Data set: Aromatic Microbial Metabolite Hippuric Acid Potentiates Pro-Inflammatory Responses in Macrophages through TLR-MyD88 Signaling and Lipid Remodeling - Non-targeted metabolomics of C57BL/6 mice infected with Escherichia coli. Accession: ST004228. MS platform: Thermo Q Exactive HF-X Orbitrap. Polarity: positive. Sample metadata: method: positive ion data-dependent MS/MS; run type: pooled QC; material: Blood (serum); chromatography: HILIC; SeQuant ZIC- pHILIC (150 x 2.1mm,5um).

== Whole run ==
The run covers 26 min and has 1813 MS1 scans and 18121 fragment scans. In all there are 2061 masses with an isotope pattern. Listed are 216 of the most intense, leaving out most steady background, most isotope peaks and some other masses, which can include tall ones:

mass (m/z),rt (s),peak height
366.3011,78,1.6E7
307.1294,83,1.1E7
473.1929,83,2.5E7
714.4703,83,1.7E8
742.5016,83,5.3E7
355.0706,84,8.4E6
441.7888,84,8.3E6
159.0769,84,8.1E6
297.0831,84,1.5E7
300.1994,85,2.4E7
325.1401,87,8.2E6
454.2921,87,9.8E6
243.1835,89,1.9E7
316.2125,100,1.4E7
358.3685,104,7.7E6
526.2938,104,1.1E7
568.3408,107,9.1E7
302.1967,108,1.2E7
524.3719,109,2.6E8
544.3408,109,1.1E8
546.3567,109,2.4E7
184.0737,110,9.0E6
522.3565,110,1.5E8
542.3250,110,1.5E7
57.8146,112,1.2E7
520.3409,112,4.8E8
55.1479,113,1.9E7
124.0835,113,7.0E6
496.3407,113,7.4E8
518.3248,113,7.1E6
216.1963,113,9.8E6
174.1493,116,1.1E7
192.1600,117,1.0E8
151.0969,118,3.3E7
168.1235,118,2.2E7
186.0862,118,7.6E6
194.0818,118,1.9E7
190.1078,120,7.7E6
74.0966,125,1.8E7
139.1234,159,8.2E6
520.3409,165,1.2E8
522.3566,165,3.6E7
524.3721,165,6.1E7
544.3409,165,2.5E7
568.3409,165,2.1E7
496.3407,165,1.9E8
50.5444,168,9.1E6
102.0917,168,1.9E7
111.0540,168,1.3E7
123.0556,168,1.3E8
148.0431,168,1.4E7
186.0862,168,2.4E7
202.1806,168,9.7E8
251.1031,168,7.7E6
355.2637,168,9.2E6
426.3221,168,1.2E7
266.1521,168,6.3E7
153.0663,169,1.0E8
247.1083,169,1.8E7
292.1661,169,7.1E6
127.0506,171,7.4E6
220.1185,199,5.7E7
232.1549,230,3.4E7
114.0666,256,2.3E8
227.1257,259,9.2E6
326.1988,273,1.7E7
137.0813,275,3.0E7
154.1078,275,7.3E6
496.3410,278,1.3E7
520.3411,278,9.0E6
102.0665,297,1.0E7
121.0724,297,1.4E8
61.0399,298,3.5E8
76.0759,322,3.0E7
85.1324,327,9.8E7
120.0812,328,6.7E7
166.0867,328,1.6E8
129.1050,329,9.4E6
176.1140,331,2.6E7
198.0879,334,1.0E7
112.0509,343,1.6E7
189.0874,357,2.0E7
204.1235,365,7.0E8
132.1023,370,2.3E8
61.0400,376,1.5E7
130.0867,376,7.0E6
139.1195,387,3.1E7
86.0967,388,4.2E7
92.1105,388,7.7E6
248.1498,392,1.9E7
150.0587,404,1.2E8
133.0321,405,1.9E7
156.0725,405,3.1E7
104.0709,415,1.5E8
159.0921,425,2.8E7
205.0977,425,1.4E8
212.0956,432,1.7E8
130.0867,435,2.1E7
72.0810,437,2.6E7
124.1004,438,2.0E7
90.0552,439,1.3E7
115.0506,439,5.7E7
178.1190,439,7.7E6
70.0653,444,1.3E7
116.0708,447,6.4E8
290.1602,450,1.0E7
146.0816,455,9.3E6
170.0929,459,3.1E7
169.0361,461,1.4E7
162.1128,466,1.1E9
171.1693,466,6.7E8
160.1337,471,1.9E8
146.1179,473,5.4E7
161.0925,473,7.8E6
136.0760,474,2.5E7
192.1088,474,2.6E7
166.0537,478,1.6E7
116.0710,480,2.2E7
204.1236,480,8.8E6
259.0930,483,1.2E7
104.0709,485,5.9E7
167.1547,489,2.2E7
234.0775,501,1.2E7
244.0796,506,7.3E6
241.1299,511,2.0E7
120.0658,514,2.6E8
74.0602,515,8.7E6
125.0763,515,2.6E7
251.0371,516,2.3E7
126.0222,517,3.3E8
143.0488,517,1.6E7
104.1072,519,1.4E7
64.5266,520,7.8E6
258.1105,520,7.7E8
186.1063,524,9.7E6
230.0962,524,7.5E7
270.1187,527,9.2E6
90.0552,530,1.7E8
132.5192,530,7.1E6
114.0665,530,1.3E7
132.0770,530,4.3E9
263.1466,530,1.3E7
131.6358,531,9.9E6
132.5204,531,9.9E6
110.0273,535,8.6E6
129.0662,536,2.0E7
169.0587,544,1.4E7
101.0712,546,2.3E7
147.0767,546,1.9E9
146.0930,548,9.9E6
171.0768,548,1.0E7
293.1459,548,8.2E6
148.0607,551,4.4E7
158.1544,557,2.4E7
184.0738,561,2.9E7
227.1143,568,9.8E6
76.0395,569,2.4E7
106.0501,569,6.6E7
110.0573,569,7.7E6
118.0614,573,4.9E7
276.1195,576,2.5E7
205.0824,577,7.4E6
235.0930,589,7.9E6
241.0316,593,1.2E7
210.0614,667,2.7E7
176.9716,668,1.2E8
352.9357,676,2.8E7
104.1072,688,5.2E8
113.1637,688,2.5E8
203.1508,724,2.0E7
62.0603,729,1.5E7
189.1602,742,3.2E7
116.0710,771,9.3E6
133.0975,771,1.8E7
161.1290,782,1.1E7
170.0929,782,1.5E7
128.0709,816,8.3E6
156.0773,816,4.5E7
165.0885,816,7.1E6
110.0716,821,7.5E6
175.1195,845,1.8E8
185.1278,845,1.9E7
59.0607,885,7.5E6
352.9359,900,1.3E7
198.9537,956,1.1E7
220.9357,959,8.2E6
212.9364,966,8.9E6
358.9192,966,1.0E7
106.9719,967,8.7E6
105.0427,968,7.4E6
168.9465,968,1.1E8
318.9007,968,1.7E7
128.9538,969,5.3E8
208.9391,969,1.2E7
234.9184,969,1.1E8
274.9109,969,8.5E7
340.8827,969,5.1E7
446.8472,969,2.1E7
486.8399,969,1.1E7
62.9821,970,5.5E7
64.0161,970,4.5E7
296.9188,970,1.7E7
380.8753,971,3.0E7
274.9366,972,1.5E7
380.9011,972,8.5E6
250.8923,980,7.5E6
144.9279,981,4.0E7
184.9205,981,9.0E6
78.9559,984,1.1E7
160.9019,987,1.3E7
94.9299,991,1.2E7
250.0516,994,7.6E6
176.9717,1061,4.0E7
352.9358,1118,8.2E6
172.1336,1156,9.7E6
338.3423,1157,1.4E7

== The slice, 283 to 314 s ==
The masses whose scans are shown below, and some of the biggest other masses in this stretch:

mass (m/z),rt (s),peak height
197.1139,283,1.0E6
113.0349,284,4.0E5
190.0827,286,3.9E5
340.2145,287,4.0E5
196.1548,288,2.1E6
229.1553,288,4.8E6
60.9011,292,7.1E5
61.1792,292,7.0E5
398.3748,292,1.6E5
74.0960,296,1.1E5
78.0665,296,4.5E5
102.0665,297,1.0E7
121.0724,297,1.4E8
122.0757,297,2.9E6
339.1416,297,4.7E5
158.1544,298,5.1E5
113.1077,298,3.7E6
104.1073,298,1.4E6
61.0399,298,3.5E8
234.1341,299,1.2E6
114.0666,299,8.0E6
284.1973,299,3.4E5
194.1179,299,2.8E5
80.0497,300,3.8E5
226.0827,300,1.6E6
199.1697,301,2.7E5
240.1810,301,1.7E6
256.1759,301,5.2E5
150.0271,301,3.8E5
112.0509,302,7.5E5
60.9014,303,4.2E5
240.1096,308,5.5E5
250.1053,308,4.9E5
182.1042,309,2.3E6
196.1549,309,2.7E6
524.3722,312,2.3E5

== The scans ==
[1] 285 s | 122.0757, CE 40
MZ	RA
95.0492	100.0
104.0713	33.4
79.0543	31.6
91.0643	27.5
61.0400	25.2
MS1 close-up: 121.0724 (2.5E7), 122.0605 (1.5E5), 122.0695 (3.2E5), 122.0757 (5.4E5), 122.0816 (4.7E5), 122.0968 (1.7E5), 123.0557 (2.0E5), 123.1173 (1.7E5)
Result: Best ion formula, uncertain: C2H9N4O2+. The selected precursor is its M+1 isotope peak. The spectrum may be mixed.

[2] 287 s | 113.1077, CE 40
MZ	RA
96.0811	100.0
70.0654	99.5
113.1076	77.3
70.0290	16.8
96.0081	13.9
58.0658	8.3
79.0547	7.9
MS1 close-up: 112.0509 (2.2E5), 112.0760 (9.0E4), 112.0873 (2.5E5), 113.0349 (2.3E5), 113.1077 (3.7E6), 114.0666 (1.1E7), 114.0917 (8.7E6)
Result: Composition C6H13N2+; not identified further.
Peak formulas, by exact mass: 58.0658 = C3H8N+ (loss of C3H5N); 70.0654 = C4H8N+ (loss of C2H5N); 96.0811 = C6H10N+ (loss of NH3); 113.1076 = C6H13N2+ (precursor)

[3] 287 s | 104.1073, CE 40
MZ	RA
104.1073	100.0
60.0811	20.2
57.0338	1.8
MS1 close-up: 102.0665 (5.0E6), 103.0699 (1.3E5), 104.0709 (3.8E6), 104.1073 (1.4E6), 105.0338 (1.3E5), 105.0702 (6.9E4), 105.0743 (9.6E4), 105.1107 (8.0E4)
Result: Composition C5H14NO+; not identified further. A better scan would help confirm this. The spectrum may be mixed.
Peak formulas, by exact mass: 57.0338 = C3H5O+; 60.0811 = C3H10N+ (loss of C2H4O); 104.1073 = C5H14NO+ (precursor)

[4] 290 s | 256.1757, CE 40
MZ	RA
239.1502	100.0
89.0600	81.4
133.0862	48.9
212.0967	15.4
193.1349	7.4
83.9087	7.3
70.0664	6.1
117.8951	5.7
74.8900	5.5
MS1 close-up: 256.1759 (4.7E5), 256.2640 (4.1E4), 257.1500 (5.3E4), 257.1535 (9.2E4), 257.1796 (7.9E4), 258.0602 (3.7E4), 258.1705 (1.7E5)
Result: Likely pentaethylene glycol, OCCOCCOCCOCCOCCO or a close isomer (C10H22O6, [M+NH4]+). Class: Organooxygen compounds.
Peak formulas, by exact mass: 89.0600 = C4H9O2+; 133.0862 = C6H13O3+; 239.1502 = C10H23O6+ (loss of NH3)
Ranked candidates for C10H22O6 [M+NH4]+: pentaethylene glycol, OCCOCCOCCOCCOCCO 0.44; none of these 0.56

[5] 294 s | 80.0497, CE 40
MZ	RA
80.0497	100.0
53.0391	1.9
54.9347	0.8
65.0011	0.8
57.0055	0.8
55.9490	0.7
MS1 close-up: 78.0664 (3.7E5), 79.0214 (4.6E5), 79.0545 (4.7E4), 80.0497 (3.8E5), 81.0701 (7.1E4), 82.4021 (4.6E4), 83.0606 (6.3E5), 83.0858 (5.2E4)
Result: Composition C5H6N+; not identified further.

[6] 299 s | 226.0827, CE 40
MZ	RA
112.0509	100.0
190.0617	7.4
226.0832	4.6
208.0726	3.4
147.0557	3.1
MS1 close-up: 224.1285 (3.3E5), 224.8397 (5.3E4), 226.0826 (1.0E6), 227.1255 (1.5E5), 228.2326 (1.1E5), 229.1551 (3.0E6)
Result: [M+H]+ of C9H11N3O4; best candidate, uncertain: Ancitabine, N=c1ccn2c(n1)OC1C(O)C(CO)OC12.
Peak formulas, by exact mass: 112.0509 = C4H6N3O+; 190.0617 = C9H8N3O2+ (loss of 2 H2O); 226.0832 = C9H12N3O4+ (precursor)
Ranked candidates for C9H11N3O4 [M+H]+: Ancitabine, N=c1ccn2c(n1)OC1C(O)C(CO)OC12 0.60; 3'-deoxy-3',4'-didehydro-cytidine, Nc1ccn(C2OC(CO)=CC2O)c(=O)n1 0.08; N=c1ccn2c(n1)OCC1C(O)C(O)OC12 0.08; N=c1ccn2c(n1)OC1C(CO)C(O)OC12 0.07; none of these 0.17

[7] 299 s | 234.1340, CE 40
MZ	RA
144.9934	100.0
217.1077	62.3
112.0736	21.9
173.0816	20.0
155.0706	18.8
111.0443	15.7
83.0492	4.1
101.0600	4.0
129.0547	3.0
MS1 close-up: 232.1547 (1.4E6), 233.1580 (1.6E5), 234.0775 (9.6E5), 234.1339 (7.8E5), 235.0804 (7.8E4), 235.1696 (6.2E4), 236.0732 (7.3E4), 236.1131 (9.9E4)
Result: Composition C10H20NO5+; not identified further. The spectrum may be mixed.

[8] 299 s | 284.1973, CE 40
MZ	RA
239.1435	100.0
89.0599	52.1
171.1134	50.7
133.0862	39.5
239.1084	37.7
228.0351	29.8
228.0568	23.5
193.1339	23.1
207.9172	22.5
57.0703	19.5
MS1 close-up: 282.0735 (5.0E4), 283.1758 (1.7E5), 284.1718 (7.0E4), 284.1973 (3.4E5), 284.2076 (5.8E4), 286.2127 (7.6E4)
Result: Best ion formula, uncertain: C14H26N3O3+. This spectrum alone may not be enough to confirm it.

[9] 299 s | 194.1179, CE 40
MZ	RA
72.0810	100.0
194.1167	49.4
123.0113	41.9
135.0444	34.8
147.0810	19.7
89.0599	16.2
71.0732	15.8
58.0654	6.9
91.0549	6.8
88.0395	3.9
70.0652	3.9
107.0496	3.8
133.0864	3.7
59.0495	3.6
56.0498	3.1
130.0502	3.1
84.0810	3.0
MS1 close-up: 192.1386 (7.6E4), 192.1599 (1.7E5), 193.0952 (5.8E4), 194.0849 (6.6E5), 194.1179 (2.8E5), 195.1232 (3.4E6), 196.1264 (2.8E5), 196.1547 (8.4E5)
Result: Precursor loses C3H9N to 135.0444. By mass alone: 91.0549 C7H7+, 89.0599 C4H9O2+, 72.0810 C4H10N+, 58.0654 C3H8N+. Possible markers: 89.0599 (polyethylene glycol unit). The spectrum may be mixed.

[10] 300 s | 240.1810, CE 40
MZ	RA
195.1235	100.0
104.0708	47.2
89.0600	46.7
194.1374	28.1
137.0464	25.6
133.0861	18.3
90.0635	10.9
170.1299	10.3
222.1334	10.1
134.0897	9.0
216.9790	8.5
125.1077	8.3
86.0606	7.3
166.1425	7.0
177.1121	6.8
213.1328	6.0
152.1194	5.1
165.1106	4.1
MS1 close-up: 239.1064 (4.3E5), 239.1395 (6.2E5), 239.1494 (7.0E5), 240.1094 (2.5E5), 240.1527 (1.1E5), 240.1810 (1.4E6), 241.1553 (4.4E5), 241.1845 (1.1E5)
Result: Best ion formula, uncertain: C10H26NO5+. This spectrum alone may not be enough to confirm it.
Peak formulas, by exact mass: 89.0600 = C4H9O2+; 177.1121 = C8H17O4+; 195.1235 = C8H19O5+ (loss of C2H7N)

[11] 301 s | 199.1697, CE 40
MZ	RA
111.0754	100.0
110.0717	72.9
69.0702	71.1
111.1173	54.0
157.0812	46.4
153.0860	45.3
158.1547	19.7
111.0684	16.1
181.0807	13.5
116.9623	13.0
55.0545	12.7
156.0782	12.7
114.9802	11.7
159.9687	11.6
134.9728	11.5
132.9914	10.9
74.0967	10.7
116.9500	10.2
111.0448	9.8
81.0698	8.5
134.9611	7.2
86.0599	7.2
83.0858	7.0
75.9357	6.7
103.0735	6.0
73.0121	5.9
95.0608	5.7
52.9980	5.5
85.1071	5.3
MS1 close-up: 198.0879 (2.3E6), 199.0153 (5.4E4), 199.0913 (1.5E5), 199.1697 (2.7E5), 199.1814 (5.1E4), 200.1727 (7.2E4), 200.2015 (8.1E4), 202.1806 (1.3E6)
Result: Best ion formula, uncertain: C12H23O2+. This spectrum alone may not be enough to confirm it. Some main peaks are unassigned, so the spectrum may be mixed.

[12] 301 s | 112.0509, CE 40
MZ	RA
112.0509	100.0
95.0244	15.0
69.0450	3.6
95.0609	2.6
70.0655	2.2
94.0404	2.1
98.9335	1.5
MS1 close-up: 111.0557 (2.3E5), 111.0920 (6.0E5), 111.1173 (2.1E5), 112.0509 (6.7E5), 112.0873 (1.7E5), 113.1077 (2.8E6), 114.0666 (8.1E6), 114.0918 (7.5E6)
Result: Composition C4H6N3O+; not identified further. Class: Diazines. Possibly formed in the source.
Peak formulas, by exact mass: 69.0450 = C3H5N2+ (loss of HNCO); 94.0404 = C4H4N3+ (loss of H2O); 95.0244 = C4H3N2O+ (loss of NH3); 112.0509 = C4H6N3O+ (precursor)

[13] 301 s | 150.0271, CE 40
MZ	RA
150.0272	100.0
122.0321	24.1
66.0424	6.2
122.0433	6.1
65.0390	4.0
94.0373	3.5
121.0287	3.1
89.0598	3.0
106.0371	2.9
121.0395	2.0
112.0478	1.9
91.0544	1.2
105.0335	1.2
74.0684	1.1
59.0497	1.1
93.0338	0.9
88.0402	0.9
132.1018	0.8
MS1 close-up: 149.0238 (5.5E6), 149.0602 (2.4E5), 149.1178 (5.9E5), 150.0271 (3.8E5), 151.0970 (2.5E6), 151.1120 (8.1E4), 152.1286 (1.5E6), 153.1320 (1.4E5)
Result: Precursor loses CO to 122.0321, CO2 to 106.0371.

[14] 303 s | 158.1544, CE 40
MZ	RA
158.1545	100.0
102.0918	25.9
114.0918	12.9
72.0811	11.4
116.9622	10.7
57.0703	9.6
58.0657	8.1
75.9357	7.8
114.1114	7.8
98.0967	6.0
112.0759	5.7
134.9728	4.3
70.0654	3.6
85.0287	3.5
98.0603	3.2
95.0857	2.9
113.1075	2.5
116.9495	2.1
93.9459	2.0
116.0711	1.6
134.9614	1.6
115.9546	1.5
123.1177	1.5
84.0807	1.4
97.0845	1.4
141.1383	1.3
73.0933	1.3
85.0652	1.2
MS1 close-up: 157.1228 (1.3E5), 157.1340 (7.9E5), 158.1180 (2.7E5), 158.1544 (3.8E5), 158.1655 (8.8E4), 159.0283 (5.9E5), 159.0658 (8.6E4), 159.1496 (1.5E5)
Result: C9H20NO+; most likely C9H19NO as [M+H]+. No structure assigned. The spectrum may be mixed.
Peak formulas, by exact mass: 57.0703 = C4H9+; 58.0657 = C3H8N+; 70.0654 = C4H8N+ (loss of C5H12O); 72.0811 = C4H10N+ (loss of C5H10O); 84.0807 = C5H10N+ (loss of C4H10O); 85.0652 = C5H9O+ (loss of C4H11N); 95.0857 = C7H11+; 98.0967 = C6H12N+ (loss of C3H8O); 102.0918 = C5H12NO+ (loss of C4H8); 114.0918 = C6H12NO+ (loss of C3H8); 123.1177 = C9H15+ (loss of H2O + NH3); 158.1545 = C9H20NO+ (precursor)

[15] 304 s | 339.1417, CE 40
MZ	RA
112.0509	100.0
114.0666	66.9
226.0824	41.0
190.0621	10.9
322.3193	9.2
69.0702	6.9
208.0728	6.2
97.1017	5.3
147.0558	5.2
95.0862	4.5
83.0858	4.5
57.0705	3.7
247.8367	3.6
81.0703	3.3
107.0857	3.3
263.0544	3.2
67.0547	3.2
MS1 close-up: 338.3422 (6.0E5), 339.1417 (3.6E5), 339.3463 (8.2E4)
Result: Ranked ion formulas (unconfirmed): C13H19N6O5+ 0.41. By mass alone: 114.0666 C4H8N3O+, 112.0509 C4H6N3O+, 97.1017 C7H13+, 69.0702 C5H9+.

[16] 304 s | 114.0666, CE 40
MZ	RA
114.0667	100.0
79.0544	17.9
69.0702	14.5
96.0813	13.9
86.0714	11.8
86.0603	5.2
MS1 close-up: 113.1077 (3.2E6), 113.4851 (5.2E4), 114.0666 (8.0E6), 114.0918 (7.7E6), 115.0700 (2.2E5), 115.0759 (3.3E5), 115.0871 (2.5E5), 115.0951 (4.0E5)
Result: Composition C4H8N3O+; not identified further. A better scan would help confirm this. The spectrum may be mixed.

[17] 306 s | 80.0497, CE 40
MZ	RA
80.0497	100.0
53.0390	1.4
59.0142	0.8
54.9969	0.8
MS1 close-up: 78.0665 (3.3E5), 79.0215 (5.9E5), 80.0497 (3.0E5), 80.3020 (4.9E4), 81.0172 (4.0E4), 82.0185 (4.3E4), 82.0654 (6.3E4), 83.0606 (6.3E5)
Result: Composition C5H6N+; not identified further.

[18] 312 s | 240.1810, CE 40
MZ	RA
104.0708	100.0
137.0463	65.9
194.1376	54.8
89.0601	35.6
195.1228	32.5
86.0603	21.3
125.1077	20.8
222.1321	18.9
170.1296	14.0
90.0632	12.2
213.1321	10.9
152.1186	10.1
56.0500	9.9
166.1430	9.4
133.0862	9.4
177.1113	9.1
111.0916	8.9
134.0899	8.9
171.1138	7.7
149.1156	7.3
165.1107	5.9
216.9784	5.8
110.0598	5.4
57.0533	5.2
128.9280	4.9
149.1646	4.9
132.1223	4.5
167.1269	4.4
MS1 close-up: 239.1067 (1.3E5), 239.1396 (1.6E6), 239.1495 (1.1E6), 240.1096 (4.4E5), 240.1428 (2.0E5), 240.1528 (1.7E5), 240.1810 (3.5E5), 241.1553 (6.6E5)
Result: Best ion formula, uncertain: C10H26NO5+. This spectrum alone may not be enough to confirm it. The spectrum may be mixed.

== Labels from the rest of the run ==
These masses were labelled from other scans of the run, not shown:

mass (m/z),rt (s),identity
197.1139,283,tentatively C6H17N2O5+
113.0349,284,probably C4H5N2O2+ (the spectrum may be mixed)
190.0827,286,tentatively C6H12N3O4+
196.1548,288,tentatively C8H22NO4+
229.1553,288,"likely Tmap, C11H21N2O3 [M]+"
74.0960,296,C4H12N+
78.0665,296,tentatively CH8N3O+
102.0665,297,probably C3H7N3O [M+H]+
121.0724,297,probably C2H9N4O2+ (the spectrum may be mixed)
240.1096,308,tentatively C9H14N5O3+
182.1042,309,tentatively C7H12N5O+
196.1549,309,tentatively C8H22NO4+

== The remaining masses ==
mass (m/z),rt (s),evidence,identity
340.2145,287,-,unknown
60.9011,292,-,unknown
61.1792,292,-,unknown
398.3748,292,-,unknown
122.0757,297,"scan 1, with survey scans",probably an isotope peak of 121.0724
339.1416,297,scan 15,unknown
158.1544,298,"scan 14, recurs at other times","probably C9H19NO [M+H]+ (the spectrum may be mixed) (perhaps background, or a peak's tail)"
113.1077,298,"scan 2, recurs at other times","C6H13N2+ (perhaps background, or a peak's tail)"
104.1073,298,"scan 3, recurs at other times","probably C5H14NO+ (the spectrum may be mixed) (perhaps background, or a peak's tail)"
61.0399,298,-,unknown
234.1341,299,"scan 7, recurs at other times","probably C10H20NO5+ (the spectrum may be mixed) (perhaps background, or a peak's tail)"
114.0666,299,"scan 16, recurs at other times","probably C4H8N3O+ (the spectrum may be mixed) (perhaps background, or a peak's tail)"
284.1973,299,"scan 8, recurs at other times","tentatively C14H26N3O3+ (perhaps background, or a peak's tail)"
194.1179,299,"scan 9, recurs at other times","unknown (perhaps background, or a peak's tail)"
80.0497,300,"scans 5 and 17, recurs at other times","probably C5H6N+ (perhaps background, or a peak's tail)"
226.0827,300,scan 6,"tentatively Ancitabine, C9H11N3O4 [M+H]+"
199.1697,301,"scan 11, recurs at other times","tentatively C12H23O2+ (the spectrum may be mixed) (perhaps background, or a peak's tail)"
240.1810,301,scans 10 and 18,tentatively C10H26NO5+
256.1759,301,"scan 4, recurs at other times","likely pentaethylene glycol or an isomer, C10H22O6 [M+NH4]+, usually a lab contaminant (perhaps background, or a peak's tail)"
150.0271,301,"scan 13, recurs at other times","unknown (perhaps background, or a peak's tail)"
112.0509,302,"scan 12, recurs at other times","C4H6N3O+ (perhaps background, or a peak's tail)"
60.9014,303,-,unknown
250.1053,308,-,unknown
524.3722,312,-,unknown